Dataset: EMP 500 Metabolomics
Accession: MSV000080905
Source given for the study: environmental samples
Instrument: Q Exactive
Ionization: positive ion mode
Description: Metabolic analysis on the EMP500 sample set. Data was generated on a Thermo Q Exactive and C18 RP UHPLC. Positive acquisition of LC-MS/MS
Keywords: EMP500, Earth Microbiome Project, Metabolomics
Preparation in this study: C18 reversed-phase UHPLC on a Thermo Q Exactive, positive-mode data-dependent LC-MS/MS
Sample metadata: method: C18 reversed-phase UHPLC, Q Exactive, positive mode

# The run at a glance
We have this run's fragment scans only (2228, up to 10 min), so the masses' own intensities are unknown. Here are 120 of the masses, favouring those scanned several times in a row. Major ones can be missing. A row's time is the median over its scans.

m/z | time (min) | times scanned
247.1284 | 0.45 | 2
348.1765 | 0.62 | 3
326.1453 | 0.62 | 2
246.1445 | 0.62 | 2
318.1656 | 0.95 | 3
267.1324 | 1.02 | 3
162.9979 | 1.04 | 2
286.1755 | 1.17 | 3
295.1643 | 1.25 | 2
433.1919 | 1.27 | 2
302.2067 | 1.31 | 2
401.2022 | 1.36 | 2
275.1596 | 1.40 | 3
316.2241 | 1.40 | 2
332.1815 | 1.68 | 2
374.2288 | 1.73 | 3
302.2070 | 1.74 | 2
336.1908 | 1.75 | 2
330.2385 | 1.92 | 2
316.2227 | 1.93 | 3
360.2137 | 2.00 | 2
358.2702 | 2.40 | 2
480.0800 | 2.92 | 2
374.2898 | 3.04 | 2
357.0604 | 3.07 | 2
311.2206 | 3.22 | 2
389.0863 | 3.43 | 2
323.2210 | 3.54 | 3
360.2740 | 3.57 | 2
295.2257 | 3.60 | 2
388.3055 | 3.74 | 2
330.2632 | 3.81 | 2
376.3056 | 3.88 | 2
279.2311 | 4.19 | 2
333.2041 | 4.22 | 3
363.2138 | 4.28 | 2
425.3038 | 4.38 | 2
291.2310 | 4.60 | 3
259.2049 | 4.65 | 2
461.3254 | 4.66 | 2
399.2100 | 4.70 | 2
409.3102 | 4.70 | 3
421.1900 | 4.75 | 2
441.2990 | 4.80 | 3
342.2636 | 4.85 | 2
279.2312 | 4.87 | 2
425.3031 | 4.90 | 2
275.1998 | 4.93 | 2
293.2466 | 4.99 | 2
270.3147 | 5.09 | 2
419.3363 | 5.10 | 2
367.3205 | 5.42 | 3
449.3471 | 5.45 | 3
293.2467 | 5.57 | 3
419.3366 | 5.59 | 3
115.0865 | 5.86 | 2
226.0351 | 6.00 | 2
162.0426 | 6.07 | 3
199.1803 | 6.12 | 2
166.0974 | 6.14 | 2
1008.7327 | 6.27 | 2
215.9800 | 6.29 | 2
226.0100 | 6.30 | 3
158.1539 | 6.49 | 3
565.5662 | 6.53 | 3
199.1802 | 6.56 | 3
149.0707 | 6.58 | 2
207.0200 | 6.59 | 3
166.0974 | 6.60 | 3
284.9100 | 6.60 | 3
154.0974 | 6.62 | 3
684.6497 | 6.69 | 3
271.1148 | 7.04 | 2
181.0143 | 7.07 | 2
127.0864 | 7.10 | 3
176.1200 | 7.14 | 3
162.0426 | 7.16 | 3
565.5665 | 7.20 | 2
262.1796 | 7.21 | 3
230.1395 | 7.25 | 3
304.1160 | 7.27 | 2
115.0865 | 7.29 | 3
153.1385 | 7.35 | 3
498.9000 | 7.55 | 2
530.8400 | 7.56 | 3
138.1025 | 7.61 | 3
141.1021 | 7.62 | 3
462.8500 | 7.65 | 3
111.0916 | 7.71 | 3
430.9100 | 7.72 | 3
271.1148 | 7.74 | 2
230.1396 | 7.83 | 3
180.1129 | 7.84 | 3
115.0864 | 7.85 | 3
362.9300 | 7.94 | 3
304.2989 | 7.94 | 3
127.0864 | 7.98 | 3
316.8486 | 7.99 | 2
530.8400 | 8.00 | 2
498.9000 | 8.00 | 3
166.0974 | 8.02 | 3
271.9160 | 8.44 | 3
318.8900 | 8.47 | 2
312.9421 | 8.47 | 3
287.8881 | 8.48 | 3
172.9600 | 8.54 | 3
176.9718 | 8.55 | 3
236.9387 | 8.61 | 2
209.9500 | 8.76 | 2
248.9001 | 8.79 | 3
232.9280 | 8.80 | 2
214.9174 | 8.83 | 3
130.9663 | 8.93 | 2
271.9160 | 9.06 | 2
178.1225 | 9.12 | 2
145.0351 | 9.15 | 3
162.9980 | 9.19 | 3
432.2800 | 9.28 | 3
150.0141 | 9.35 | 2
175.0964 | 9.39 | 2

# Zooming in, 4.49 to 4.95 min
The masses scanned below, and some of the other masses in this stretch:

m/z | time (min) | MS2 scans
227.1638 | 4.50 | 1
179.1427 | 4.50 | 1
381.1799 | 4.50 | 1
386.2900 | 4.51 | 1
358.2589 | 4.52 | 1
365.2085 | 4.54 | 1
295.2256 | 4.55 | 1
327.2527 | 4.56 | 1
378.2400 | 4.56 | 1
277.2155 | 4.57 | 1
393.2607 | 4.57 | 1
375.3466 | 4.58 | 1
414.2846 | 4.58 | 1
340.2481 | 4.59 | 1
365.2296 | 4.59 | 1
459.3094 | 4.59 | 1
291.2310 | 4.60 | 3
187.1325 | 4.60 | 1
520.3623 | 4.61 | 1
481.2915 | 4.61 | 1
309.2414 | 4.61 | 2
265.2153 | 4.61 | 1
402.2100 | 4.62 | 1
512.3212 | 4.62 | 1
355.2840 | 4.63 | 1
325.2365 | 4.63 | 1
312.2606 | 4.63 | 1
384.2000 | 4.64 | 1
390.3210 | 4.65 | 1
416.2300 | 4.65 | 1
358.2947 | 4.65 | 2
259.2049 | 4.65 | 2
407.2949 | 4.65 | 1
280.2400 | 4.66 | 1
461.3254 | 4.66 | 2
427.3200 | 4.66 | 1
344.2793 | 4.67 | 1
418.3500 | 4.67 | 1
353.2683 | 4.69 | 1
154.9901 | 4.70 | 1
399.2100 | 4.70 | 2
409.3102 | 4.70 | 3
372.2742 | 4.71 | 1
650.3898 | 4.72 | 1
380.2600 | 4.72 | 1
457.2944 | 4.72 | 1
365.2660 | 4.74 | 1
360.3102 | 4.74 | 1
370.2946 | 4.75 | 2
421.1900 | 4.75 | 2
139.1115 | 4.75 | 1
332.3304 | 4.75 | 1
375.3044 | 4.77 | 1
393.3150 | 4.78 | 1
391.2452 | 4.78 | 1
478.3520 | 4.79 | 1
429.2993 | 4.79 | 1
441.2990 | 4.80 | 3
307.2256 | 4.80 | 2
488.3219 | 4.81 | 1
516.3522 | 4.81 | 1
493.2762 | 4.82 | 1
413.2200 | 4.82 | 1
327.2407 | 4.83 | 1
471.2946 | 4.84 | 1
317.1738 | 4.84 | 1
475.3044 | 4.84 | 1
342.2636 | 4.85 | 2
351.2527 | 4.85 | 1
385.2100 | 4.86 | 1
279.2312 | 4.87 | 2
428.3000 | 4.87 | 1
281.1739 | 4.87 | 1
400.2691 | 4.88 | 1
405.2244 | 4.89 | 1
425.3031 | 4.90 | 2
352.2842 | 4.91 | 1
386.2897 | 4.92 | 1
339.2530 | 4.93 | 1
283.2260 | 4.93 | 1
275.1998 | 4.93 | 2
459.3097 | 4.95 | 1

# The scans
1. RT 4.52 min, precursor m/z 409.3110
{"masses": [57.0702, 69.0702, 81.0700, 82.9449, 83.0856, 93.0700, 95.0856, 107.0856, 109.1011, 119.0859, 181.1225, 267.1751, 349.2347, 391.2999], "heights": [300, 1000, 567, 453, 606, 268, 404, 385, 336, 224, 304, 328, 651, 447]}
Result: Ion formula probably C28H41O2+. Another ion of the same compound would help confirm this. Estimated probability 0.59.
Peak assignments: 391.2999 C28H39O+ loss of H2O; 267.1751 C19H23O+ loss of C9H18O; 181.1225 C11H17O2+; 119.0859 C9H11+; 109.1011 C8H13+; 107.0856 C8H11+; 95.0856 C7H11+; 93.0700 C7H9+; 83.0856 C6H11+; 81.0700 C6H9+; 69.0702 C5H9+; 57.0702 C4H9+

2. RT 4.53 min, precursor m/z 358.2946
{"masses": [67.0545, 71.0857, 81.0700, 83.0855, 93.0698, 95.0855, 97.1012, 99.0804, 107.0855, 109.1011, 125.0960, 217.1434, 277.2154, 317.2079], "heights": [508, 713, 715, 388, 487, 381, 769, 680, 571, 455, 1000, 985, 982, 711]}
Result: Ion formula C20H40NO4+; adduct and structure open. Estimated probability 0.91. Class: Fatty Acyls.
Peak assignments: 277.2154 C18H29O2+; 217.1434 C11H21O4+ loss of C9H19N; 125.0960 C8H13O+; 109.1011 C8H13+; 107.0855 C8H11+; 99.0804 C6H11O+; 97.1012 C7H13+; 95.0855 C7H11+; 93.0698 C7H9+; 83.0855 C6H11+; 81.0700 C6H9+; 71.0857 C5H11+; 67.0545 C5H7+

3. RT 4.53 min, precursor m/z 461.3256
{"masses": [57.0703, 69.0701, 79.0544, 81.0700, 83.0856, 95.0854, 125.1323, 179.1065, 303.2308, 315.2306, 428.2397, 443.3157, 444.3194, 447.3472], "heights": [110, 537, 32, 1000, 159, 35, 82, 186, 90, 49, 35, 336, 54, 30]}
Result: Ion formula C28H45O5+; adduct and structure open. Estimated probability 1.00.
Peak assignments: 443.3157 C28H43O4+ loss of H2O; 315.2306 C21H31O2+ loss of C7H14O3; 303.2308 C20H31O2+ loss of C8H14O3; 179.1065 C11H15O2+; 125.1323 C9H17+; 83.0856 C6H11+; 81.0700 C6H9+; 69.0701 C5H9+; 57.0703 C4H9+

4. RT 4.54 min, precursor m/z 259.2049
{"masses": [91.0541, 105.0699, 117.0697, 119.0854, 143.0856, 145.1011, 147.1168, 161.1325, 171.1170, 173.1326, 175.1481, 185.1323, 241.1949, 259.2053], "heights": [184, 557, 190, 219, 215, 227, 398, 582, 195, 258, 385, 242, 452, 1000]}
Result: Ion formula C18H27O+; adduct and structure open. Estimated probability 1.00. Class: Fatty Acyls.
Peak assignments: 259.2053 C18H27O+ precursor; 241.1949 C18H25+ loss of H2O; 185.1323 C14H17+ loss of C4H10O; 175.1481 C13H19+ loss of C5H8O; 173.1326 C13H17+ loss of C5H10O; 171.1170 C13H15+ loss of C5H12O; 161.1325 C12H17+ loss of C6H10O; 147.1168 C11H15+ loss of C7H12O; 145.1011 C11H13+ loss of C7H14O; 143.0856 C11H11+ loss of C7H16O; 119.0854 C9H11+ loss of C9H16O; 117.0697 C9H9+ loss of C9H18O; 105.0699 C8H9+ loss of C10H18O; 91.0541 C7H7+ loss of C11H20O

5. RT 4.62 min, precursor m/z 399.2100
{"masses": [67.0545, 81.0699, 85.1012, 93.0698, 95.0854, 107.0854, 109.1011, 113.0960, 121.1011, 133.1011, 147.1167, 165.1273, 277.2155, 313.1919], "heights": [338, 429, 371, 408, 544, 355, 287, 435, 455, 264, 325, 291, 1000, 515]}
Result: By mass alone: 165.1273 C11H17O+, 147.1167 C11H15+, 133.1011 C10H13+, 121.1011 C9H13+, 109.1011 C8H13+, 107.0854 C8H11+, 95.0854 C7H11+, 93.0698 C7H9+, 85.1012 C6H13+, 81.0699 C6H9+, 67.0545 C5H7+. Candidate ion formulas, none certain: C19H31N2O7+ 0.08. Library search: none.

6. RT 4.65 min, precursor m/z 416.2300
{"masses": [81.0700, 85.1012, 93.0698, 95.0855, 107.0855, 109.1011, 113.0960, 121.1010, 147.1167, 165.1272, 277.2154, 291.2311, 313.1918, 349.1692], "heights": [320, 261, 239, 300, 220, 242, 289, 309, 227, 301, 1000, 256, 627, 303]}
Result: By mass alone: 147.1167 C11H15+, 121.1010 C9H13+, 109.1011 C8H13+, 107.0855 C8H11+, 95.0855 C7H11+, 93.0698 C7H9+, 85.1012 C6H13+, 81.0700 C6H9+. No confident formula. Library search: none.

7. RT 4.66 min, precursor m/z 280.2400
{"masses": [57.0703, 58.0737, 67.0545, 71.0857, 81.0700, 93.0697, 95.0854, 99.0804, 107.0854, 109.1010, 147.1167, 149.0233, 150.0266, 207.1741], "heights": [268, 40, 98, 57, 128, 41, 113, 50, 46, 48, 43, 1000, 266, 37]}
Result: Ion formula probably C16H35KN+. Another ion of the same compound would help confirm this. Much of the strong signal is not assigned to this ion.

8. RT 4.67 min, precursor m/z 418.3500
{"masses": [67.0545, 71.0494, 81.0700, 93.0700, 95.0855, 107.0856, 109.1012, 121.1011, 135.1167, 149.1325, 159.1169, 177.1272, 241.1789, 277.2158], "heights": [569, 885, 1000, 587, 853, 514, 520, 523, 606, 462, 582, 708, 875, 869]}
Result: By mass alone: 159.1169 C12H15+, 149.1325 C11H17+, 135.1167 C10H15+, 121.1011 C9H13+, 109.1012 C8H13+, 107.0856 C8H11+, 95.0855 C7H11+, 93.0700 C7H9+, 81.0700 C6H9+, 71.0494 C4H7O+, 67.0545 C5H7+. Candidate ion formulas, none certain: C23H48NO5+ 0.14. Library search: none.

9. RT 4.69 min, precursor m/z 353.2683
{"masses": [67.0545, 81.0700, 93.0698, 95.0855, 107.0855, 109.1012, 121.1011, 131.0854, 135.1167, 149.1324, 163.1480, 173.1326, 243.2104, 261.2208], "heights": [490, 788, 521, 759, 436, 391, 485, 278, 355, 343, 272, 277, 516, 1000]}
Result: A weak lead: MG 18:3, C21H36O4, [M+H]+. Estimated probability 0.57.
Peak assignments: 261.2208 C18H29O+ loss of C3H8O3; 243.2104 C18H27+; 173.1326 C13H17+; 163.1480 C12H19+ loss of C9H18O4; 149.1324 C11H17+; 135.1167 C10H15+; 131.0854 C10H11+; 121.1011 C9H13+; 109.1012 C8H13+; 107.0855 C8H11+; 95.0855 C7H11+; 93.0698 C7H9+; 81.0700 C6H9+; 67.0545 C5H7+

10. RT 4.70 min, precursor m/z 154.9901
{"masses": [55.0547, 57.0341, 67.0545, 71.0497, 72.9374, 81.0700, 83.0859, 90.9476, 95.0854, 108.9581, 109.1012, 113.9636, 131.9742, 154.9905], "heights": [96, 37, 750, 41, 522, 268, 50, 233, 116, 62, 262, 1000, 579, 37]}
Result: Probably not a sample metabolite as such: iron adduct ion, FeC4H7N2O+. Estimated probability 0.95.

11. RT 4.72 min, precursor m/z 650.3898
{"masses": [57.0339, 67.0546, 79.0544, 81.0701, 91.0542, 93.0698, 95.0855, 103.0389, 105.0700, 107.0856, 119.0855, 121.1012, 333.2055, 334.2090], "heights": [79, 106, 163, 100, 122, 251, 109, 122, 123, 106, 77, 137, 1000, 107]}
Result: Candidate ion formulas, none certain: C35H56NO10+ 0.52. If right, neutral C35H52O10, [M+NH4]+. If C35H56NO10+: assigned product ions: 333.2055 C20H29O4+, 121.1012 C9H13+, 119.0855 C9H11+, 107.0856 C8H11+, 105.0700 C8H9+, 103.0389 C4H7O3+, 95.0855 C7H11+, 93.0698 C7H9+, 91.0542 C7H7+, 81.0701 C6H9+, 79.0544 C6H7+, 67.0546 C5H7+, 57.0339 C3H5O+. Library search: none.

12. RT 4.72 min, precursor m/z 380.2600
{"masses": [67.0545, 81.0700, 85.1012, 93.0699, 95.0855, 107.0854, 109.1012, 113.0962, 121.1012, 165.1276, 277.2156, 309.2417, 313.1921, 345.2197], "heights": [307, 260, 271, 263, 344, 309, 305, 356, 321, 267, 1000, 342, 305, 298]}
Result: Ion formula probably C25H34NO2+. This scan alone may not settle the call. Estimated probability 0.75.
Peak assignments: 345.2197 C25H29O+ loss of H2O + NH3; 277.2156 C18H29O2+ loss of C7H5N; 165.1276 C11H17O+; 121.1012 C9H13+; 113.0962 C7H13O+; 109.1012 C8H13+; 107.0854 C8H11+; 95.0855 C7H11+; 93.0699 C7H9+; 85.1012 C6H13+; 81.0700 C6H9+; 67.0545 C5H7+

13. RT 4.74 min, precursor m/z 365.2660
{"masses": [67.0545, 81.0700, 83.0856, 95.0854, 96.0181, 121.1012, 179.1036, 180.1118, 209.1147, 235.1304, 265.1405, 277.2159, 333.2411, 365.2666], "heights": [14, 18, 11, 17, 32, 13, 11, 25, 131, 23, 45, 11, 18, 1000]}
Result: Ion formula C22H37O4+; adduct and structure open. This scan alone may not settle the call.

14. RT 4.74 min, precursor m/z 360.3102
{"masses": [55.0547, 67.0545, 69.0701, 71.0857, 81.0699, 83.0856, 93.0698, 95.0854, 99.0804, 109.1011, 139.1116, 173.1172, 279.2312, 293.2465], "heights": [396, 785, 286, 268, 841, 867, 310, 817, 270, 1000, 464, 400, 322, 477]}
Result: Likely formula C20H38O4 ([M+NH4]+, ion C20H42NO4+). Estimated probability 0.78.
Peak assignments: 293.2465 C19H33O2+; 279.2312 C18H31O2+; 173.1172 C9H17O3+ loss of C11H25NO; 139.1116 C9H15O+; 109.1011 C8H13+; 99.0804 C6H11O+; 95.0854 C7H11+; 93.0698 C7H9+; 83.0856 C6H11+; 81.0699 C6H9+; 71.0857 C5H11+; 69.0701 C5H9+; 67.0545 C5H7+; 55.0547 C4H7+

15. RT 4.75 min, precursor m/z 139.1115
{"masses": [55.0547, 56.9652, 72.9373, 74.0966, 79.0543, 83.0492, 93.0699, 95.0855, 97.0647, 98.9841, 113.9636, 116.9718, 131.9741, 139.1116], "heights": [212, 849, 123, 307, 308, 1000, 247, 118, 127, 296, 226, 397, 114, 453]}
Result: Likely formula C9H14O ([M+H]+, ion C9H15O+). Estimated probability 0.71.
Peak assignments: 139.1116 C9H15O+ precursor; 97.0647 C6H9O+ loss of C3H6; 95.0855 C7H11+ loss of C2H4O; 93.0699 C7H9+ loss of C2H6O; 83.0492 C5H7O+ loss of C4H8; 79.0543 C6H7+ loss of C3H8O; 55.0547 C4H7+ loss of C5H8O
Ranked candidates for C9H14O [M+H]+: 2,4-Nonadienal, CCCCC=CC=CC=O (0.46); 7-methylocta-2,4-dienal, CC(C)CC=CC=CC=O (0.03); none of these (0.51)

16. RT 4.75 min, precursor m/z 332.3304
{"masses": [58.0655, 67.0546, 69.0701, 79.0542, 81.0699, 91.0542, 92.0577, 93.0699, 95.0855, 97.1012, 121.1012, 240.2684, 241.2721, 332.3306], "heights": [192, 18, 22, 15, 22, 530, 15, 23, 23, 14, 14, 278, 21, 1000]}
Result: Likely Benzyl-dimethyl-tetradecylammonium, CCCCCCCCCCCCCC[N+](C)(C)Cc1ccccc1 or a close isomer (C23H42N, [M]+). Estimated probability 0.85. Class: Benzene and substituted derivatives.
Peak assignments: 332.3306 C23H42N+ precursor; 240.2684 C16H34N+ loss of C7H8; 95.0855 C7H11+; 93.0699 C7H9+; 91.0542 C7H7+; 81.0699 C6H9+; 69.0701 C5H9+; 58.0655 C3H8N+

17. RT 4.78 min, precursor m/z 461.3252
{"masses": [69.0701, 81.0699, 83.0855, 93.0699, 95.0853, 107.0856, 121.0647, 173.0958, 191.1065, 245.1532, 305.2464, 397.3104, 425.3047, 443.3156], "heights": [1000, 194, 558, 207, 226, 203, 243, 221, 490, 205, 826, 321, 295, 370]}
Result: Ion formula C28H45O5+; adduct and structure open. Estimated probability 0.98.
Peak assignments: 443.3156 C28H43O4+ loss of H2O; 425.3047 C28H41O3+ loss of 2 H2O; 397.3104 C27H41O2+ loss of CH2O2 + H2O; 305.2464 C20H33O2+ loss of C8H12O3; 245.1532 C16H21O2+; 191.1065 C12H15O2+; 173.0958 C12H13O+; 121.0647 C8H9O+; 107.0856 C8H11+; 95.0853 C7H11+; 93.0699 C7H9+; 83.0855 C6H11+; 81.0699 C6H9+; 69.0701 C5H9+

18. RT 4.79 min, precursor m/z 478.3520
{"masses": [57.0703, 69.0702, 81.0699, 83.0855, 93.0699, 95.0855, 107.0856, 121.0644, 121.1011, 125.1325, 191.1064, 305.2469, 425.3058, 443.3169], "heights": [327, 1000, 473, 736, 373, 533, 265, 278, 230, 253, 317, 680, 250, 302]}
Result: Ion formula C28H48NO5+; adduct and structure open. Estimated probability 1.00.
Peak assignments: 443.3169 C28H43O4+ loss of H2O + NH3; 425.3058 C28H41O3+ loss of 2 H2O + NH3; 305.2469 C20H33O2+ loss of C8H15NO3; 191.1064 C12H15O2+; 125.1325 C9H17+; 121.1011 C9H13+; 121.0644 C8H9O+; 107.0856 C8H11+; 95.0855 C7H11+; 93.0699 C7H9+; 83.0855 C6H11+; 81.0699 C6H9+; 69.0702 C5H9+; 57.0703 C4H9+

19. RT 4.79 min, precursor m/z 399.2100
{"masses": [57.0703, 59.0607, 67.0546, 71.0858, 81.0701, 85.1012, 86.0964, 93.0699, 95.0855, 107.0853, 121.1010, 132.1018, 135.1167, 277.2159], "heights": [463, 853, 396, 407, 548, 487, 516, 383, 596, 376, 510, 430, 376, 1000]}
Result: By mass alone: 135.1167 C10H15+, 121.1010 C9H13+, 107.0853 C8H11+, 95.0855 C7H11+, 93.0699 C7H9+, 86.0964 C5H12N+, 85.1012 C6H13+, 81.0701 C6H9+, 71.0858 C5H11+, 67.0546 C5H7+, 59.0607 C2H7N2+, 57.0703 C4H9+. Candidate ion formulas, none certain: C23H31N2O2S+ 0.09; C19H31N2O7+ 0.08. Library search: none.

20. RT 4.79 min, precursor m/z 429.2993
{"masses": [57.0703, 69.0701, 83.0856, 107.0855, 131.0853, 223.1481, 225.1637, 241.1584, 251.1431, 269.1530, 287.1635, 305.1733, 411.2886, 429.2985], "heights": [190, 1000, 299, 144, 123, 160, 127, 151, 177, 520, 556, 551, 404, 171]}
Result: Ion formula C27H41O4+; adduct and structure open. Estimated probability 0.99.
Peak assignments: 429.2985 C27H41O4+ precursor; 411.2886 C27H39O3+ loss of H2O; 305.1733 C18H25O4+ loss of C9H16; 287.1635 C18H23O3+ loss of C9H18O; 269.1530 C18H21O2+ loss of C9H20O2; 241.1584 C17H21O+ loss of C10H20O3; 225.1637 C17H21+; 223.1481 C17H19+; 131.0853 C10H11+; 107.0855 C8H11+; 83.0856 C6H11+; 69.0701 C5H9+; 57.0703 C4H9+

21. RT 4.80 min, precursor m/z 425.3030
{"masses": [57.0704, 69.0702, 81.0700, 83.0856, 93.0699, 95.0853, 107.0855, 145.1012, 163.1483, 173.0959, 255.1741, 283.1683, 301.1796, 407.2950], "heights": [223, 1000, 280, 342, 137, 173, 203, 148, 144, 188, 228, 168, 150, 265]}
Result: Ion formula C28H41O3+; adduct and structure open. Estimated probability 1.00. Class: Steroids and steroid derivatives.
Peak assignments: 407.2950 C28H39O2+ loss of H2O; 301.1796 C19H25O3+ loss of C9H16; 283.1683 C19H23O2+ loss of C9H18O; 255.1741 C18H23O+ loss of C10H18O2; 173.0959 C12H13O+; 163.1483 C12H19+; 145.1012 C11H13+; 107.0855 C8H11+; 95.0853 C7H11+; 93.0699 C7H9+; 83.0856 C6H11+; 81.0700 C6H9+; 69.0702 C5H9+; 57.0704 C4H9+

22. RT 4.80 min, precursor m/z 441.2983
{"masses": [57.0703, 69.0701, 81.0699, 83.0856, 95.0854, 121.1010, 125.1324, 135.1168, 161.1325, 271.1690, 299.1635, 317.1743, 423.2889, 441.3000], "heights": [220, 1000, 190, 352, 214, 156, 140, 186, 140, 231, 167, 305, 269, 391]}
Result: Ion formula C28H41O4+; adduct and structure open. Estimated probability 0.99.
Peak assignments: 441.3000 C28H41O4+ precursor; 423.2889 C28H39O3+ loss of H2O; 317.1743 C19H25O4+ loss of C9H16; 299.1635 C19H23O3+ loss of C9H18O; 271.1690 C18H23O2+ loss of C10H18O2; 161.1325 C12H17+; 135.1168 C10H15+; 125.1324 C9H17+; 121.1010 C9H13+; 95.0854 C7H11+; 83.0856 C6H11+; 81.0699 C6H9+; 69.0701 C5H9+; 57.0703 C4H9+

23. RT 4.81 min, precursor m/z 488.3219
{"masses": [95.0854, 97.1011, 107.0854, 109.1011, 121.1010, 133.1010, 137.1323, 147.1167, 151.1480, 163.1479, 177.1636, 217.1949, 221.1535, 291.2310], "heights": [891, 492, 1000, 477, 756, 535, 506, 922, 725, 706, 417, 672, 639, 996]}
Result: Likely formula C25H42O8 ([M+NH4]+, ion C25H46NO8+). Estimated probability 0.99.
Peak assignments: 291.2310 C19H31O2+ loss of C6H15NO6; 221.1535 C14H21O2+; 217.1949 C16H25+; 177.1636 C13H21+; 163.1479 C12H19+; 151.1480 C11H19+; 147.1167 C11H15+; 137.1323 C10H17+; 133.1010 C10H13+; 121.1010 C9H13+; 109.1011 C8H13+; 107.0854 C8H11+; 97.1011 C7H13+; 95.0854 C7H11+

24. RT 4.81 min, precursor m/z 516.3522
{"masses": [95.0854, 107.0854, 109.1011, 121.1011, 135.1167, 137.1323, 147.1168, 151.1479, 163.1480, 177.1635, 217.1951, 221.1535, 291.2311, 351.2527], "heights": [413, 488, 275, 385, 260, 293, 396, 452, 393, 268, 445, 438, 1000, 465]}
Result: Likely formula C27H46O8 ([M+NH4]+, ion C27H50NO8+). Estimated probability 0.98.
Peak assignments: 351.2527 C21H35O4+ loss of C6H15NO4; 291.2311 C19H31O2+; 221.1535 C14H21O2+; 217.1951 C16H25+; 177.1635 C13H21+; 163.1480 C12H19+; 151.1479 C11H19+; 147.1168 C11H15+; 137.1323 C10H17+; 135.1167 C10H15+; 121.1011 C9H13+; 109.1011 C8H13+; 107.0854 C8H11+; 95.0854 C7H11+

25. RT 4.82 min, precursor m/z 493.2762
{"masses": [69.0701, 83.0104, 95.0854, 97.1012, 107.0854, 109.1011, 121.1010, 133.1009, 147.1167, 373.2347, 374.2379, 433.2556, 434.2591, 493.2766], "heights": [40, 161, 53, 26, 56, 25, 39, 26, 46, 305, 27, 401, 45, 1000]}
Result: Elutes with scan 23, and the two masses fit one molecule, C25H42O8, as [M+NH4]+ there and [M+Na]+ here. So this ion is probably C25H42NaO8+.
Peak assignments: 493.2766 C25H42NaO8+ precursor; 433.2556 C23H38NaO6+ loss of C2H4O2; 373.2347 C21H34NaO4+ loss of C4H8O4; 147.1167 C11H15+; 133.1009 C10H13+; 121.1010 C9H13+; 109.1011 C8H13+; 107.0854 C8H11+; 97.1012 C7H13+; 95.0854 C7H11+; 83.0104 C2H4NaO2+; 69.0701 C5H9+

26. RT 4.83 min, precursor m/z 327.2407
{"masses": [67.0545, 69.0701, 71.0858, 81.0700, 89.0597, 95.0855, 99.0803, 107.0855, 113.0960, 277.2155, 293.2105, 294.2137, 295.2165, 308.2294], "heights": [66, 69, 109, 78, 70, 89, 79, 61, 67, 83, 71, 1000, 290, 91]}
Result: By mass alone: 107.0855 C8H11+, 95.0855 C7H11+, 89.0597 C4H9O2+, 81.0700 C6H9+, 71.0858 C5H11+, 69.0701 C5H9+, 67.0545 C5H7+. No confident formula. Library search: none.

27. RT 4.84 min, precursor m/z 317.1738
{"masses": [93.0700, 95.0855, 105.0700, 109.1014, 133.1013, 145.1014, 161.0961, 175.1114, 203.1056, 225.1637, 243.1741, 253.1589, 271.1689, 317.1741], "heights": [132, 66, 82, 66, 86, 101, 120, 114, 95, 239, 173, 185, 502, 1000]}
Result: Ion formula C19H25O4+; adduct and structure open. Estimated probability 1.00.
Peak assignments: 317.1741 C19H25O4+ precursor; 271.1689 C18H23O2+ loss of CH2O2; 253.1589 C18H21O+ loss of CH2O2 + H2O; 243.1741 C17H23O+ loss of C2H2O3; 225.1637 C17H21+ loss of C2H4O4; 203.1056 C13H15O2+ loss of C6H10O2; 175.1114 C12H15O+ loss of C7H10O3; 161.0961 C11H13O+ loss of C8H12O3; 145.1014 C11H13+ loss of C8H12O4; 133.1013 C10H13+ loss of C9H12O4; 109.1014 C8H13+; 105.0700 C8H9+; 95.0855 C7H11+; 93.0700 C7H9+

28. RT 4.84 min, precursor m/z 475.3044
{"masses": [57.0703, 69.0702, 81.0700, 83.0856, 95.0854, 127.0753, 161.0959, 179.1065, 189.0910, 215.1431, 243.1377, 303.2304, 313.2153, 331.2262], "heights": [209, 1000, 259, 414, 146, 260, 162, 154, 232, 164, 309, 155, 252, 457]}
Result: Ion formula C28H43O6+; adduct and structure open. Estimated probability 0.98. Class: Prenol lipids.
Peak assignments: 331.2262 C21H31O3+ loss of C7H12O3; 313.2153 C21H29O2+ loss of C7H14O4; 303.2304 C20H31O2+ loss of C8H12O4; 243.1377 C16H19O2+; 215.1431 C15H19O+; 189.0910 C12H13O2+; 179.1065 C11H15O2+; 161.0959 C11H13O+; 127.0753 C7H11O2+; 95.0854 C7H11+; 83.0856 C6H11+; 81.0700 C6H9+; 69.0702 C5H9+; 57.0703 C4H9+

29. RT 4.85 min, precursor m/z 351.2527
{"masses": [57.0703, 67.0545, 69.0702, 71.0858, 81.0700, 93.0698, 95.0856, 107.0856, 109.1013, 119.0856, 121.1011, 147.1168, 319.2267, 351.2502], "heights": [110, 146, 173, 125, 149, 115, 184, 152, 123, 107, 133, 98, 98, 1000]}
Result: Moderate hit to 10-Gingerol, CCCCCCCCCC(O)CC(=O)CCc1ccc(O)c(OC)c1; C21H34O4 as [M+H]+. The formula is firmer than the structure. Chain isomers are possible. Belongs to Benzenoids / Phenols.
Peak assignments: 351.2502 C21H35O4+ precursor; 147.1168 C11H15+; 121.1011 C9H13+; 119.0856 C9H11+; 109.1013 C8H13+; 107.0856 C8H11+; 95.0856 C7H11+; 93.0698 C7H9+; 81.0700 C6H9+; 71.0858 C5H11+; 69.0702 C5H9+; 67.0545 C5H7+; 57.0703 C4H9+

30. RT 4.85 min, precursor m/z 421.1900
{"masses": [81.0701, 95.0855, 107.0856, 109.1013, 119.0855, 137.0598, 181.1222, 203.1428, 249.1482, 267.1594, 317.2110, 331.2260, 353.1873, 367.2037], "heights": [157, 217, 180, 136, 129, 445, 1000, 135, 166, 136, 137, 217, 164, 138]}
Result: By mass alone: 119.0855 C9H11+, 109.1013 C8H13+, 107.0856 C8H11+, 95.0855 C7H11+, 81.0701 C6H9+. Candidate ion formulas, none certain: C20H29N4O4S+ 0.13. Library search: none.

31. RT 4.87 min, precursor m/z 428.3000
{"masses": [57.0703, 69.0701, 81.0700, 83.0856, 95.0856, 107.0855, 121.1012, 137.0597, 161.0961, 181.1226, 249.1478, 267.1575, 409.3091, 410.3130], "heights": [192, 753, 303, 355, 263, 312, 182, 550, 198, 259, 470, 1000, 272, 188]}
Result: Likely formula C23H38O6 ([M+NH4]+, ion C23H42NO6+). Estimated probability 0.74.
Peak assignments: 181.1226 C11H17O2+; 161.0961 C11H13O+; 137.0597 C8H9O2+; 121.1012 C9H13+; 107.0855 C8H11+; 95.0856 C7H11+; 83.0856 C6H11+; 81.0700 C6H9+; 69.0701 C5H9+; 57.0703 C4H9+
Ranked candidates for C23H38O6 [M+NH4]+: COC(=O)C=C1CCC(OC(C)=O)C(C)(CCCC(C)C(O)CC=C(C)C)OC1 (0.31); Myelochroic acid, C=C1C(=O)OC(CCCCCCCCCCCCCCCOC(C)=O)C1C(=O)O (0.05); none of these (0.64)

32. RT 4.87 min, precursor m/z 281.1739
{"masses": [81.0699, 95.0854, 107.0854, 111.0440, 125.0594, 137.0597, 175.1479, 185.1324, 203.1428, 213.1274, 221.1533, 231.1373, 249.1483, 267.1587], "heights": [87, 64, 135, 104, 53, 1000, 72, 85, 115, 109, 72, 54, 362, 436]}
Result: Ion formula C16H25O4+; adduct and structure open. Estimated probability 0.99.
Peak assignments: 267.1587 C15H23O4+ loss of CH2; 249.1483 C15H21O3+ loss of CH4O; 231.1373 C15H19O2+; 221.1533 C14H21O2+ loss of C2H4O2; 213.1274 C15H17O+; 203.1428 C14H19O+ loss of C2H6O3; 185.1324 C14H17+; 175.1479 C13H19+ loss of C3H6O4; 137.0597 C8H9O2+ loss of C8H16O2; 125.0594 C7H9O2+ loss of C9H16O2; 111.0440 C6H7O2+ loss of C10H18O2; 107.0854 C8H11+ loss of C8H14O4; 95.0854 C7H11+ loss of C9H14O4; 81.0699 C6H9+

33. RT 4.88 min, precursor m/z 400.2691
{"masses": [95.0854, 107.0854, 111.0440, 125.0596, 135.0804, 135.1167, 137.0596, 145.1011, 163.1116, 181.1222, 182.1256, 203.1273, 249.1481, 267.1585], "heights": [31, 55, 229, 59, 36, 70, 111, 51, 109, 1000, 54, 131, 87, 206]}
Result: Likely formula C21H34O6 ([M+NH4]+, ion C21H38NO6+). Estimated probability 0.99.
Peak assignments: 267.1585 C15H23O4+ loss of C6H15NO2; 203.1273 C10H19O4+ loss of C11H19NO2; 181.1222 C11H17O2+; 163.1116 C11H15O+; 145.1011 C11H13+; 137.0596 C8H9O2+; 135.1167 C10H15+; 125.0596 C7H9O2+; 111.0440 C6H7O2+; 107.0854 C8H11+

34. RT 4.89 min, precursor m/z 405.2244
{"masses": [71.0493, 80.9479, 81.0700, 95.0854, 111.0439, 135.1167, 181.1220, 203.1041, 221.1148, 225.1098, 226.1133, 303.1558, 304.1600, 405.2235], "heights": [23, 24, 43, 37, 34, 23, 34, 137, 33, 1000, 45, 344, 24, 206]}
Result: Comes out with scan 33, and together they fit one molecule, C21H34O6, as [M+NH4]+ there and [M+Na]+ here. The ion is then C21H34NaO6+.
Peak assignments: 405.2235 C21H34NaO6+ precursor; 303.1558 C16H24NaO4+ loss of C5H10O2; 225.1098 C10H18NaO4+ loss of C11H16O2; 203.1041 C11H16NaO2+; 81.0700 C6H9+

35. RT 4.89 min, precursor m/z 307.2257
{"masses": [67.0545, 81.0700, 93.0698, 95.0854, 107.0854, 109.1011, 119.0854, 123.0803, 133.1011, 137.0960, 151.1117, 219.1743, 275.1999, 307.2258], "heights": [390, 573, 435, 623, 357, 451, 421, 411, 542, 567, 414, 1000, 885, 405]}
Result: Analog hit: FA 18:3;O2 | [M+H-H2O]+ | delta +14.0157 | +CH2. Ion formula C19H31O3+. Probably one more CH2 (methylated form or homolog); the site is not known. The link is tentative.
Peak assignments: 307.2258 C19H31O3+ precursor; 275.1999 C18H27O2+ loss of CH4O; 151.1117 C10H15O+ loss of C9H16O2; 137.0960 C9H13O+ loss of C10H18O2; 133.1011 C10H13+ loss of C9H18O3; 123.0803 C8H11O+ loss of C11H20O2; 119.0854 C9H11+ loss of C10H20O3; 109.1011 C8H13+ loss of C11H18O3; 107.0854 C8H11+; 95.0854 C7H11+; 93.0698 C7H9+; 81.0700 C6H9+; 67.0545 C5H7+

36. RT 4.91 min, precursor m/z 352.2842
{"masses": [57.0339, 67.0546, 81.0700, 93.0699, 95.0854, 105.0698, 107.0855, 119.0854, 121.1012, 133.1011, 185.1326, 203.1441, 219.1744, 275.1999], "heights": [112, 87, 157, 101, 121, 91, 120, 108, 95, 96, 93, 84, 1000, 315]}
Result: Likely formula C21H34O3 ([M+NH4]+, ion C21H38NO3+). Estimated probability 0.77.
Peak assignments: 275.1999 C18H27O2+; 219.1744 C15H23O+ loss of C6H15NO2; 185.1326 C14H17+; 133.1011 C10H13+; 121.1012 C9H13+; 119.0854 C9H11+; 107.0855 C8H11+; 105.0698 C8H9+; 95.0854 C7H11+; 93.0699 C7H9+; 81.0700 C6H9+; 67.0546 C5H7+; 57.0339 C3H5O+

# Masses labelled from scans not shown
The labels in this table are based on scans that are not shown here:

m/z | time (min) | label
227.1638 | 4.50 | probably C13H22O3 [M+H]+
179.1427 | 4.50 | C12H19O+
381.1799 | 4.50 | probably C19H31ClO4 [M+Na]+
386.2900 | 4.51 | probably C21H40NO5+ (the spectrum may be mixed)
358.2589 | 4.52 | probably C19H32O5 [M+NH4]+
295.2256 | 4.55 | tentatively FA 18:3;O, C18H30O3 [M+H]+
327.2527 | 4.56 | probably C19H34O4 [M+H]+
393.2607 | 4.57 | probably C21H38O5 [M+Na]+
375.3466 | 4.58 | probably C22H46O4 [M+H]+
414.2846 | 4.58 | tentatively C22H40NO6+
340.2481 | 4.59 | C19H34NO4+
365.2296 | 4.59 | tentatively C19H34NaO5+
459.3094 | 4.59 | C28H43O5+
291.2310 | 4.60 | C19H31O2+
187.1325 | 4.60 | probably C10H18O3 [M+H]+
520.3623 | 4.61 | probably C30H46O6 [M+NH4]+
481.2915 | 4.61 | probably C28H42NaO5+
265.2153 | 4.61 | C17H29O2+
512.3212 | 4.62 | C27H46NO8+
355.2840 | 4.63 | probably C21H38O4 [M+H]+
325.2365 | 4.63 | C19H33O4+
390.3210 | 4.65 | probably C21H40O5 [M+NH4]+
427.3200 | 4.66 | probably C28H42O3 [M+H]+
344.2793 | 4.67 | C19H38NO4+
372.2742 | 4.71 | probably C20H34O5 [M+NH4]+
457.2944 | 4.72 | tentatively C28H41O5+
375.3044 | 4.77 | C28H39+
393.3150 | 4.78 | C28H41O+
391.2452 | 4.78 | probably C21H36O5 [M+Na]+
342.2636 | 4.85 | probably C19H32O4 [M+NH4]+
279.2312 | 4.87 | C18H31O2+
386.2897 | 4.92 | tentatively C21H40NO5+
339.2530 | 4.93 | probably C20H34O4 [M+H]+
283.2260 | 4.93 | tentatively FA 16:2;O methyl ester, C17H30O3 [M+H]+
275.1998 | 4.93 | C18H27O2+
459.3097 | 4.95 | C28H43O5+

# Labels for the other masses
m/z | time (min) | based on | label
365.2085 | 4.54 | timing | probably [M+K]+ of the molecule that gives 327.2527 (C19H34O4)
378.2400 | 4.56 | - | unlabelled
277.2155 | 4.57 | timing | probably [M+H-H2O]+ of the molecule that gives 295.2256 (tentatively FA 18:3;O)
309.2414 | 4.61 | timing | probably [M+H-H2O]+ of the molecule that gives 327.2527 (C19H34O4)
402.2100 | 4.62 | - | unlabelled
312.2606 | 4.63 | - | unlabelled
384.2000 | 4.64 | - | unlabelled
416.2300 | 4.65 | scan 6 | unlabelled
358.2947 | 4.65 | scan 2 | C20H40NO4+
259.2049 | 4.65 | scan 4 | C18H27O+
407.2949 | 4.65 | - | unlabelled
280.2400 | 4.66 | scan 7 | tentatively C16H35KN+ (the spectrum may be mixed)
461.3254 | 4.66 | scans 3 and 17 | C28H45O5+
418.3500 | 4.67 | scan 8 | unlabelled
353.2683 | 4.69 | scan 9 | tentatively MG 18:3, C21H36O4 [M+H]+
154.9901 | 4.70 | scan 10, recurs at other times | probably an iron adduct ion (perhaps background, or a peak's tail)
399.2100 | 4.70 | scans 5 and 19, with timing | probably [M+2Na-H]+ of the molecule that gives 372.2742 (C20H34O5)
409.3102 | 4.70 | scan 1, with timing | probably [M+H-H2O]+ of the molecule that gives 427.3200 (C28H42O3)
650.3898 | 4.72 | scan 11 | unlabelled
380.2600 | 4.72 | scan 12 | tentatively C25H34NO2+
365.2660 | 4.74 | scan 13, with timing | probably C22H37O4+, though it may just be [M+Na]+ of the molecule that gives 360.3102 (C20H38O4)
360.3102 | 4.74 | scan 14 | probably C20H38O4 [M+NH4]+
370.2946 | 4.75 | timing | probably [M+NH4]+ of the molecule that gives 353.2683 (tentatively MG 18:3)
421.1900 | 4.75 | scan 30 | unlabelled
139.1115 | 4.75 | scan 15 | probably C9H14O [M+H]+
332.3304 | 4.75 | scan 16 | likely Benzyl-dimethyl-tetradecylammonium or an isomer, C23H42N [M]+, usually a lab contaminant
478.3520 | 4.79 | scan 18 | C28H48NO5+
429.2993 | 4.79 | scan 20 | C27H41O4+
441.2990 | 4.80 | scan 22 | C28H41O4+
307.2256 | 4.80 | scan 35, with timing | probably [M+H-H2O]+ of the molecule that gives 342.2636 (C19H32O4)
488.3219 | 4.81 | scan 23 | probably C25H42O8 [M+NH4]+
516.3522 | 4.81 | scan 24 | probably C27H46O8 [M+NH4]+
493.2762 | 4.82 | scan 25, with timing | probably [M+Na]+ of the molecule that gives 488.3219 (C25H42O8)
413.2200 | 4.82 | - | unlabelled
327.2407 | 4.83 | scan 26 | unlabelled
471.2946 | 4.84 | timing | probably [M+H]+ of the molecule that gives 488.3219 (C25H42O8)
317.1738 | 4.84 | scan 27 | C19H25O4+
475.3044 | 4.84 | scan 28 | C28H43O6+
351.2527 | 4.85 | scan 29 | tentatively 10-Gingerol or an isomer, C21H34O4 [M+H]+
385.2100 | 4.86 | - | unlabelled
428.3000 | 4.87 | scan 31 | probably C23H38O6 [M+NH4]+
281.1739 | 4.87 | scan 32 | C16H25O4+
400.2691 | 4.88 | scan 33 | probably C21H34O6 [M+NH4]+
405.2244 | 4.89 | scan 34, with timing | probably [M+Na]+ of the molecule that gives 400.2691 (C21H34O6)
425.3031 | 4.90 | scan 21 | C28H41O3+
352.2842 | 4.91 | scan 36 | probably C21H34O3 [M+NH4]+

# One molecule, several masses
- At 4.55 min, 2 masses probably come from one molecule, tentatively FA 18:3;O (C18H30O3): 295.2256 [M+H]+ and 277.2155 [M+H-H2O]+.
- At 4.56 min, 3 masses probably come from one molecule, C19H34O4: 327.2527 [M+H]+, 365.2085 [M+K]+ and 309.2414 [M+H-H2O]+.
- At 4.66 min, 2 masses probably come from one molecule, C28H42O3: 427.3200 [M+H]+ and 409.3102 [M+H-H2O]+.
- At 4.69 min, 2 masses probably come from one molecule, tentatively MG 18:3 (C21H36O4): 353.2683 [M+H]+ and 370.2946 [M+NH4]+.
- At 4.71 min, 2 masses probably come from one molecule, C20H34O5: 372.2742 [M+NH4]+ and 399.2100 [M+2Na-H]+.
- At 4.81 min, 3 masses probably come from one molecule, C25H42O8: 488.3219 [M+NH4]+, 471.2946 [M+H]+ and 493.2762 [M+Na]+.
- At 4.85 min, 2 masses probably come from one molecule, C19H32O4: 342.2636 [M+NH4]+ and 307.2256 [M+H-H2O]+.
- At 4.88 min, 2 masses probably come from one molecule, C21H34O6: 400.2691 [M+NH4]+ and 405.2244 [M+Na]+.